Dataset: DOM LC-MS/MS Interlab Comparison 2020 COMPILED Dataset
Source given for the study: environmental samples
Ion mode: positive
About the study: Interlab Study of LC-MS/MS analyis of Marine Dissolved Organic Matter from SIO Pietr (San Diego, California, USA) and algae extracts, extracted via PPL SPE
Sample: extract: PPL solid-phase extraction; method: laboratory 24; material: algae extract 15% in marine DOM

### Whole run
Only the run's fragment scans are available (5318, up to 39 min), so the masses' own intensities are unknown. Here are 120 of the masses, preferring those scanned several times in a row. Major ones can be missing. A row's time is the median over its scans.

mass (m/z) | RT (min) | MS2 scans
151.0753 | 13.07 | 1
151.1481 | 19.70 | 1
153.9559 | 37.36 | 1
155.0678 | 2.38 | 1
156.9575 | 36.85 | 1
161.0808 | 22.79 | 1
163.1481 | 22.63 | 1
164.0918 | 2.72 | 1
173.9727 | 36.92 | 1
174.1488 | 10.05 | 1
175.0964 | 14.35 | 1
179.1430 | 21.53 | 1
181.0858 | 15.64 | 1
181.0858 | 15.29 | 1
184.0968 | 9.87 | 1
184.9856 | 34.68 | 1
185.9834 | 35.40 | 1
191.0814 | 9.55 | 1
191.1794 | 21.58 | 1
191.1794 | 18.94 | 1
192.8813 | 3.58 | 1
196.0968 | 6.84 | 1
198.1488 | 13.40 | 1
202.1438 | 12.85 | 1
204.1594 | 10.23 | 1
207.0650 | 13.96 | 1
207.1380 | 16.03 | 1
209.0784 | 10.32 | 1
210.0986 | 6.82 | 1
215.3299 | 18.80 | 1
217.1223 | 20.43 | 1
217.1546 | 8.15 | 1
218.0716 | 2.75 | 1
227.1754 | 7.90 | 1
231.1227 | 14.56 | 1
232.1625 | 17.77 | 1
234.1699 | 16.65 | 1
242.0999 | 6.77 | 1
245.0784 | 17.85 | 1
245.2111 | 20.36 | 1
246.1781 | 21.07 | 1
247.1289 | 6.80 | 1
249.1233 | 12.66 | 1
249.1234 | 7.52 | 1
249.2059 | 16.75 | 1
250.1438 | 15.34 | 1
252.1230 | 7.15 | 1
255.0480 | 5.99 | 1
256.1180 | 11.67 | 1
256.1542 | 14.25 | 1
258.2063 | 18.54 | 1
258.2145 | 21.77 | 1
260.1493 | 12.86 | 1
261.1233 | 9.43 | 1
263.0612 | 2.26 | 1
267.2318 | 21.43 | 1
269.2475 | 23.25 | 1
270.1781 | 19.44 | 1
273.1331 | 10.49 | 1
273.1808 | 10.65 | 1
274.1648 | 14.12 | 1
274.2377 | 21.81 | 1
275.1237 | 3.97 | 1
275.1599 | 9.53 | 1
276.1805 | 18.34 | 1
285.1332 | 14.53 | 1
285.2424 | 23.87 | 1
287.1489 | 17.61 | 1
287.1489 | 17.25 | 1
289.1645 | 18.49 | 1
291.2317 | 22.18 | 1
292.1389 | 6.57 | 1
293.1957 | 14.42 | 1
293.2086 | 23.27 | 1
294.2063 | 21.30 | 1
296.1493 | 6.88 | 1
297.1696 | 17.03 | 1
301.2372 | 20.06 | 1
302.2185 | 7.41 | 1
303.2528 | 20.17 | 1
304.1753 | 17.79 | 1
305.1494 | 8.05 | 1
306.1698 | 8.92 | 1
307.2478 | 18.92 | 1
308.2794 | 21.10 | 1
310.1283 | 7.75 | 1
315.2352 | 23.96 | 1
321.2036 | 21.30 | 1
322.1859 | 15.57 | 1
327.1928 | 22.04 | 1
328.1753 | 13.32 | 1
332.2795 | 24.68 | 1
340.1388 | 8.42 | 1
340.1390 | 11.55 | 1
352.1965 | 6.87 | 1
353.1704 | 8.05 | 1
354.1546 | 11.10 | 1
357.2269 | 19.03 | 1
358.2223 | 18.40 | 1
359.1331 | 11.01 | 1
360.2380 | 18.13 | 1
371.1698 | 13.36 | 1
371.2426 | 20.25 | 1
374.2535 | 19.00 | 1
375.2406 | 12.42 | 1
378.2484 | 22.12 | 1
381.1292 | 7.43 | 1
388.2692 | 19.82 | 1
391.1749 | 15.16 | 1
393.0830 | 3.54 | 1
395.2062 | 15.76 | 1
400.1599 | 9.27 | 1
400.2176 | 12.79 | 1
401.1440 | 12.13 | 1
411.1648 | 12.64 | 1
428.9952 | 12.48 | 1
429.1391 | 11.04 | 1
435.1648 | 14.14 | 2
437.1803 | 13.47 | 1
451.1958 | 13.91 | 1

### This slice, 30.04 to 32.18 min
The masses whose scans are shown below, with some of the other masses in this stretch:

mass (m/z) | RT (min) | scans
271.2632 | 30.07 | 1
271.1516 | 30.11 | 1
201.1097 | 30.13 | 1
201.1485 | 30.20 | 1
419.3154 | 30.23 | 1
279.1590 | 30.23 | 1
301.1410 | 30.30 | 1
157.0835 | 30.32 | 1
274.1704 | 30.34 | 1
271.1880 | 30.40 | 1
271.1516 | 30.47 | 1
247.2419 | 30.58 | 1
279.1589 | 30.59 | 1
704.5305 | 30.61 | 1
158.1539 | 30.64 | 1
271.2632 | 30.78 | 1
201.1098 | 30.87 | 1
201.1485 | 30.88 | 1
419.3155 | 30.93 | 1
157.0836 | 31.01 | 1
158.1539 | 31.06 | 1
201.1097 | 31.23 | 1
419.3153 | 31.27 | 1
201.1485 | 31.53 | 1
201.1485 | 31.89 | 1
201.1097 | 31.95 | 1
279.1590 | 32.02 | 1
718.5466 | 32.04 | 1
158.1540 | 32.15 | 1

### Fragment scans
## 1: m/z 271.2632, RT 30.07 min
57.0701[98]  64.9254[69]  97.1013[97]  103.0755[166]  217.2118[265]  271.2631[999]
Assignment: Assigned ions: 103.0755 C5H11O2+, 97.1013 C7H13+, 57.0701 C4H9+. Likely formula C17H34O2 ([M+H]+, ion C17H35O2+). (p = 0.71). Class: Fatty Acyls.
Ranked candidates for C17H34O2 [M+H]+:
8% Ethyl pentadecanoate, CCCCCCCCCCCCCCC(=O)OCC
4% dodecyl pentanoate, CCCCCCCCCCCCOC(=O)CCCC
4% Methyl hexadecanoate, CCCCCCCCCCCCCCCC(=O)OC
84% none of these

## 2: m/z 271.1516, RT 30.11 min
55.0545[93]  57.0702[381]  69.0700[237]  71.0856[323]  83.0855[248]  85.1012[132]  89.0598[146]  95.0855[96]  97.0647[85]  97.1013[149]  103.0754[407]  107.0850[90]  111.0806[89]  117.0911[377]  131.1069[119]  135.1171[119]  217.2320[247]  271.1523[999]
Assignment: Small ions: 117.0911 C6H13O2+, 103.0754 C5H11O2+, 83.0855 C6H11+, 71.0856 C5H11+, 57.0702 C4H9+. Ranked ion formulas (unconfirmed): C12H24NaO5+ 0.11. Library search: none.

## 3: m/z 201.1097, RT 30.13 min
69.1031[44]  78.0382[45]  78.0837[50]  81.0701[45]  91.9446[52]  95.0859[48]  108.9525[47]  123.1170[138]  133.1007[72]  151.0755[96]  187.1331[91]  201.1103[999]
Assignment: Best ion formula, uncertain: C8H18NaO4+. A better scan would help confirm this.

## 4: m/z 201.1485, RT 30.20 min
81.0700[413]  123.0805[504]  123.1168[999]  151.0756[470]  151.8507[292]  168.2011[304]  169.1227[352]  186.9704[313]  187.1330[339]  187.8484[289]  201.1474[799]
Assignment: Losses from the precursor: CH4O to 169.1227. Fragment formulas: 123.1168 C9H15+, 123.0805 C8H11O+, 81.0700 C6H9+. Likely formula C11H20O3 ([M+H]+, ion C11H21O3+). (p = 0.83)

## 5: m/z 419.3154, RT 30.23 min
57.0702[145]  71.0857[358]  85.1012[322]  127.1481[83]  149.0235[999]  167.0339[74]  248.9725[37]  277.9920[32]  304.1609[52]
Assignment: Ranked ion formulas (unconfirmed): C26H43O4+ 0.89. If C26H43O4+: fragment formulas: 149.0235 C8H5O3+, 85.1012 C6H13+, 71.0857 C5H11+. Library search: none. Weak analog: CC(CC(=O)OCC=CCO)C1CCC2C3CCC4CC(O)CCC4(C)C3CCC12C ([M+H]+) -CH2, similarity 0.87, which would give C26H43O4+.

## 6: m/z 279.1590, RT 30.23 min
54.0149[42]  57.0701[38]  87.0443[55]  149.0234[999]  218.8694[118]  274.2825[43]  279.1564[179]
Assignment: Assigned ions: 149.0234 C8H5O3+, 87.0443 C4H7O2+. Likely formula C16H22O4 ([M+H]+, ion C16H23O4+). (p = 0.95) Class: Benzene and substituted derivatives.

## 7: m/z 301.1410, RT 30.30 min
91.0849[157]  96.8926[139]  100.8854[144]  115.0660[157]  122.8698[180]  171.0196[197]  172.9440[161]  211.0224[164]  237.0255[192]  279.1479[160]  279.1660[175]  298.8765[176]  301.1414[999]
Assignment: Ion formula C16H22NaO4+; adduct and structure open. This ion alone may not settle the call.

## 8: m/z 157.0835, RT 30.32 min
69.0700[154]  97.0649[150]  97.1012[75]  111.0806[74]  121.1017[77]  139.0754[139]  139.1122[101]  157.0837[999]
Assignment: Assigned product ions: 97.0649 C6H9O+, 69.0700 C5H9+. Likely formula C6H14O3 ([M+Na]+, ion C6H14NaO3+).

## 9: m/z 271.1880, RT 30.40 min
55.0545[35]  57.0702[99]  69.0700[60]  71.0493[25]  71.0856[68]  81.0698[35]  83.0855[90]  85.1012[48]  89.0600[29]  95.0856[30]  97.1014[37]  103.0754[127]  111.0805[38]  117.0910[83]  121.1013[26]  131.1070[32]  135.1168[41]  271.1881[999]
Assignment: Small ions: 117.0910 C6H13O2+, 103.0754 C5H11O2+, 71.0856 C5H11+, 69.0700 C5H9+, 57.0702 C4H9+. Ranked ion formulas (unconfirmed): C13H28NaO4+ 0.16. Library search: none.

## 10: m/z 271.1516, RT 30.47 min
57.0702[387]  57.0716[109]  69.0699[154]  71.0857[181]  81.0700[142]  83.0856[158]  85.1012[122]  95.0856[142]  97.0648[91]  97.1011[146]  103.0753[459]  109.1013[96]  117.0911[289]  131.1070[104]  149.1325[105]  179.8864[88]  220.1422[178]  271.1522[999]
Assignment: Small ions: 117.0911 C6H13O2+, 103.0753 C5H11O2+, 83.0856 C6H11+, 71.0857 C5H11+, 57.0702 C4H9+. Formula: undetermined. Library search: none.

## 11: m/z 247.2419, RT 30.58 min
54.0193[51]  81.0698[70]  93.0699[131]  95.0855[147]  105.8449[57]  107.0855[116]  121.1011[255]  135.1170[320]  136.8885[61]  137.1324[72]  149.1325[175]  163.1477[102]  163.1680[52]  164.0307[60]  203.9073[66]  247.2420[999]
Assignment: Assigned product ions: 149.1325 C11H17+, 135.1170 C10H15+, 121.1011 C9H13+, 95.0855 C7H11+. Ion formula C18H31+; adduct and structure open. (p = 1.00)

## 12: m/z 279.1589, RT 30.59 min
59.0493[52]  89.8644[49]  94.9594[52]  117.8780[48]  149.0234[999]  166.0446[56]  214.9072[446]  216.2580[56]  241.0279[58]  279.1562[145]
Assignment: Fragments: 149.0234 C8H5O3+, 59.0493 C3H7O+. Likely formula C16H22O4 ([M+H]+, ion C16H23O4+). (p = 0.85). Class: Benzene and substituted derivatives.
Ranked candidates for C16H22O4 [M+H]+:
13% Octyl hydrogen phthalate, CCCCCCCCOC(=O)c1ccccc1C(=O)O
3% Dibutyl phthalate, CCCCOC(=O)c1ccccc1C(=O)OCCCC
3% Diisobutyl phthalate, CC(C)COC(=O)c1ccccc1C(=O)OCC(C)C
81% none of these

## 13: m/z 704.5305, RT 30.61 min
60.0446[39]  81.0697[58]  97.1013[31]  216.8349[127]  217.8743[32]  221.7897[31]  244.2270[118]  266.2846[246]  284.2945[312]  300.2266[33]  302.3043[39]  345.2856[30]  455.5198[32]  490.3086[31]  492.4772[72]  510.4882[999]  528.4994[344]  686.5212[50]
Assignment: Losses from the precursor: C6H8O6 to 528.4994. Fragments: 528.4994 C32H66NO4+, 510.4882 C32H64NO3+, 492.4772 C32H62NO2+, 284.2945 C18H38NO+, 266.2846 C18H36N+, 244.2270 C14H30NO2+. Tentatively Alpha-Galactouronosylceramide II, CCCCCCCCCCCCCCCC(O)C(COC1OC(C(=O)O)C(O)C(O)C1O)NC(=O)C(O)CCCCCCCCCCCC or a related isomer (C38H73NO10, [M+H]+). (p = 0.68) Class: Sphingolipids.

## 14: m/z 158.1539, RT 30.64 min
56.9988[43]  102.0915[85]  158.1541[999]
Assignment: Losses from the precursor: C4H8 to 102.0915. Likely formula C9H19NO ([M+H]+, ion C9H20NO+). A better scan would help confirm this. (p = 0.91)

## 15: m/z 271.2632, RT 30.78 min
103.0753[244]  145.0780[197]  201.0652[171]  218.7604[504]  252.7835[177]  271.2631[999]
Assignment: Best ion formula, uncertain: C17H35O2+. A better scan would help confirm this.

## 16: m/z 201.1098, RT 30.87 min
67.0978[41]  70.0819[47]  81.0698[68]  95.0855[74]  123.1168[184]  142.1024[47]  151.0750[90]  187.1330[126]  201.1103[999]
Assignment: Best ion formula, uncertain: C8H18NaO4+. This spectrum alone may not be enough to confirm it.

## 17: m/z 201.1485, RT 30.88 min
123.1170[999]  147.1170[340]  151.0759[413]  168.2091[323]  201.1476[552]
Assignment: Losses from the precursor: 3 H2O to 147.1170. Assigned ions: 147.1170 C11H15+, 123.1170 C9H15+. Likely formula C11H20O3 ([M+H]+, ion C11H21O3+). (p = 0.72)

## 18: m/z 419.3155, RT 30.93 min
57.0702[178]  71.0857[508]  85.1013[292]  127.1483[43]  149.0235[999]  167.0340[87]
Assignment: Ranked ion formulas (unconfirmed): C26H43O4+ 0.89. If C26H43O4+: fragments: 167.0340 C8H7O4+, 149.0235 C8H5O3+, 127.1483 C9H19+, 85.1013 C6H13+, 71.0857 C5H11+, 57.0702 C4H9+. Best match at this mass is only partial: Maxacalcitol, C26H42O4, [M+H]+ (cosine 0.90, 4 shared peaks). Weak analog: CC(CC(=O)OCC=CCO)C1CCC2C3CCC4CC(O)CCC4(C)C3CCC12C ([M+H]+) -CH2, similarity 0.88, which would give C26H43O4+.

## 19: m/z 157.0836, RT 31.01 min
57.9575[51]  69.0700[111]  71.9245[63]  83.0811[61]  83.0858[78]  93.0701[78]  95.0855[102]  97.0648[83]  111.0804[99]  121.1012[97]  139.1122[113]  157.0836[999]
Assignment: Best ion formula, uncertain: C6H14NaO3+. This spectrum alone may not be enough to confirm it.

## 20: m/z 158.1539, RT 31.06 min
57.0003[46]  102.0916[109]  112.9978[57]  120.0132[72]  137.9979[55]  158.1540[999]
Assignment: Losses from the precursor: C4H8 to 102.0916. Likely formula C9H19NO ([M+H]+, ion C9H20NO+).

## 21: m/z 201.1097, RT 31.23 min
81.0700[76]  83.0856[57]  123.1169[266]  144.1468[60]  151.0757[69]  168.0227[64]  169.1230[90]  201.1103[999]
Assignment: Formula: undetermined. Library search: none.

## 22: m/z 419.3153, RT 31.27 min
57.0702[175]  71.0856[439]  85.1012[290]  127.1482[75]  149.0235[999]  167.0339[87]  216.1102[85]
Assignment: Peaks explained: 149.0235 C8H5O3+, 85.1012 C6H13+, 71.0856 C5H11+, 57.0702 C4H9+. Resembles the [M+H]+ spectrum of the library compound (CC(CC(=O)OCC=CCO)C1CCC2C3CCC4CC(O)CCC4(C)C3CCC12C, m/z 433.3312); the precursor differs by -CH2. That gives C26H42O4 ([M+H]+). Reads as one CH2 fewer (demethylated form or lower homolog). The formula is firmer than the structure.

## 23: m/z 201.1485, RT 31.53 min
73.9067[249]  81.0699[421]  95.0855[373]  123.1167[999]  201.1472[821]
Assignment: Assigned product ions: 123.1167 C9H15+, 95.0855 C7H11+, 81.0699 C6H9+. Likely formula C11H20O3 ([M+H]+, ion C11H21O3+). (p = 0.86)

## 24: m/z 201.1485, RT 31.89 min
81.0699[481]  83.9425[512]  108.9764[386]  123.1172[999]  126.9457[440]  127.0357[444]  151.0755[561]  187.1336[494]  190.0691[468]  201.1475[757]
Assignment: Peaks explained: 187.1336 C10H19O3+, 123.1172 C9H15+, 81.0699 C6H9+. Best ion formula, uncertain: C11H21O3+.

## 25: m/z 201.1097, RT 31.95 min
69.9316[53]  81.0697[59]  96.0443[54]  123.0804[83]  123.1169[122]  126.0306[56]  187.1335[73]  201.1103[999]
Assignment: Best ion formula, uncertain: C8H18NaO4+. This spectrum alone may not be enough to confirm it.

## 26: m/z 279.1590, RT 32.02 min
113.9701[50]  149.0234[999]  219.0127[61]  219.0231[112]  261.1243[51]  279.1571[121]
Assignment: Likely formula C16H22O4 ([M+H]+, ion C16H23O4+). (p = 0.85). Class: Benzene and substituted derivatives.
Ranked candidates for C16H22O4 [M+H]+:
26% Dibutyl phthalate, CCCCOC(=O)c1ccccc1C(=O)OCCCC
5% Octyl hydrogen phthalate, CCCCCCCCOC(=O)c1ccccc1C(=O)O
4% Diisobutyl phthalate, CC(C)COC(=O)c1ccccc1C(=O)OCC(C)C
65% none of these

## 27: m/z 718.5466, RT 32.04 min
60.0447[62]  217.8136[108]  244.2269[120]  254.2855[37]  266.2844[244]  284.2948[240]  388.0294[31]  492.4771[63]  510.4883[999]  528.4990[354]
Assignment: Assigned product ions: 528.4990 C32H66NO4+, 510.4883 C32H64NO3+, 266.2844 C18H36N+. Likely formula C39H75NO10 ([M+H]+, ion C39H76NO10+). (p = 0.92). Class: Sphingolipids.
Ranked candidates for C39H75NO10 [M+H]+:
16% CCCCCCCCCCCCCCCC(O)C(COC1OC(C(=O)OC)C(O)C(O)C1O)NC(=O)C(O)CCCCCCCCCCCC
84% none of these

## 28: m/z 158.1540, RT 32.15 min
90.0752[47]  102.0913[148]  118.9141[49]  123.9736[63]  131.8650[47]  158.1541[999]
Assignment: Losses from the precursor: C4H8 to 102.0913. Likely formula C9H19NO ([M+H]+, ion C9H20NO+).

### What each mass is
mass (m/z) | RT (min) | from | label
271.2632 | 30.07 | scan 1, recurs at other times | probably C17H34O2 [M+H]+ (perhaps background, or a peak's tail)
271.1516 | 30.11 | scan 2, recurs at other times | no label (perhaps background, or a peak's tail)
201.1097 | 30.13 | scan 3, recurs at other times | tentatively C8H18NaO4+ (perhaps background, or a peak's tail)
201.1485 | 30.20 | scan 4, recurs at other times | probably C11H20O3 [M+H]+ (perhaps background, or a peak's tail)
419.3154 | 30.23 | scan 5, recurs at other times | no label (perhaps background, or a peak's tail)
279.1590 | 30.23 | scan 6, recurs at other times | probably C16H22O4 [M+H]+ (perhaps background, or a peak's tail)
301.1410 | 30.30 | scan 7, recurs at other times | probably C16H22NaO4+ (perhaps background, or a peak's tail)
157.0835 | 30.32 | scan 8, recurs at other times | probably C6H14O3 [M+Na]+ (perhaps background, or a peak's tail)
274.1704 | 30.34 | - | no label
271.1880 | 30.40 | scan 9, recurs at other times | no label (perhaps background, or a peak's tail)
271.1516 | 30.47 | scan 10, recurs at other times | no label (perhaps background, or a peak's tail)
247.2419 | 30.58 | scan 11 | C18H31+
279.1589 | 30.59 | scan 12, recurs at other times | probably C16H22O4 [M+H]+ (perhaps background, or a peak's tail)
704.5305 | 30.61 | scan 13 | tentatively Alpha-Galactouronosylceramide II or an isomer, C38H73NO10 [M+H]+
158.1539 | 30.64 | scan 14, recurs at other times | probably C9H19NO [M+H]+ (perhaps background, or a peak's tail)
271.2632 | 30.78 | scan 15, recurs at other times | tentatively C17H35O2+ (perhaps background, or a peak's tail)
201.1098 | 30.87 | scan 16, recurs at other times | tentatively C8H18NaO4+ (perhaps background, or a peak's tail)
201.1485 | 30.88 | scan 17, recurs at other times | probably C11H20O3 [M+H]+ (perhaps background, or a peak's tail)
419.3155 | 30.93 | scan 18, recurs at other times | no label (perhaps background, or a peak's tail)
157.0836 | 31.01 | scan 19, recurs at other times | tentatively C6H14NaO3+ (perhaps background, or a peak's tail)
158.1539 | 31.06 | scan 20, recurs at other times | probably C9H19NO [M+H]+ (perhaps background, or a peak's tail)
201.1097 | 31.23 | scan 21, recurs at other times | no label (perhaps background, or a peak's tail)
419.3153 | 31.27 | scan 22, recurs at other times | probably C26H42O4 [M+H]+ (perhaps background, or a peak's tail)
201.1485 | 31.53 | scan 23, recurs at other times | probably C11H20O3 [M+H]+ (perhaps background, or a peak's tail)
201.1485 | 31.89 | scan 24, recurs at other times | tentatively C11H21O3+ (perhaps background, or a peak's tail)
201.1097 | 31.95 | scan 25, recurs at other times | tentatively C8H18NaO4+ (perhaps background, or a peak's tail)
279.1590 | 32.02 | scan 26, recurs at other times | probably C16H22O4 [M+H]+ (perhaps background, or a peak's tail)
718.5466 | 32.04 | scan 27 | probably C39H75NO10 [M+H]+
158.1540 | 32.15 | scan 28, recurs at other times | probably C9H19NO [M+H]+ (perhaps background, or a peak's tail)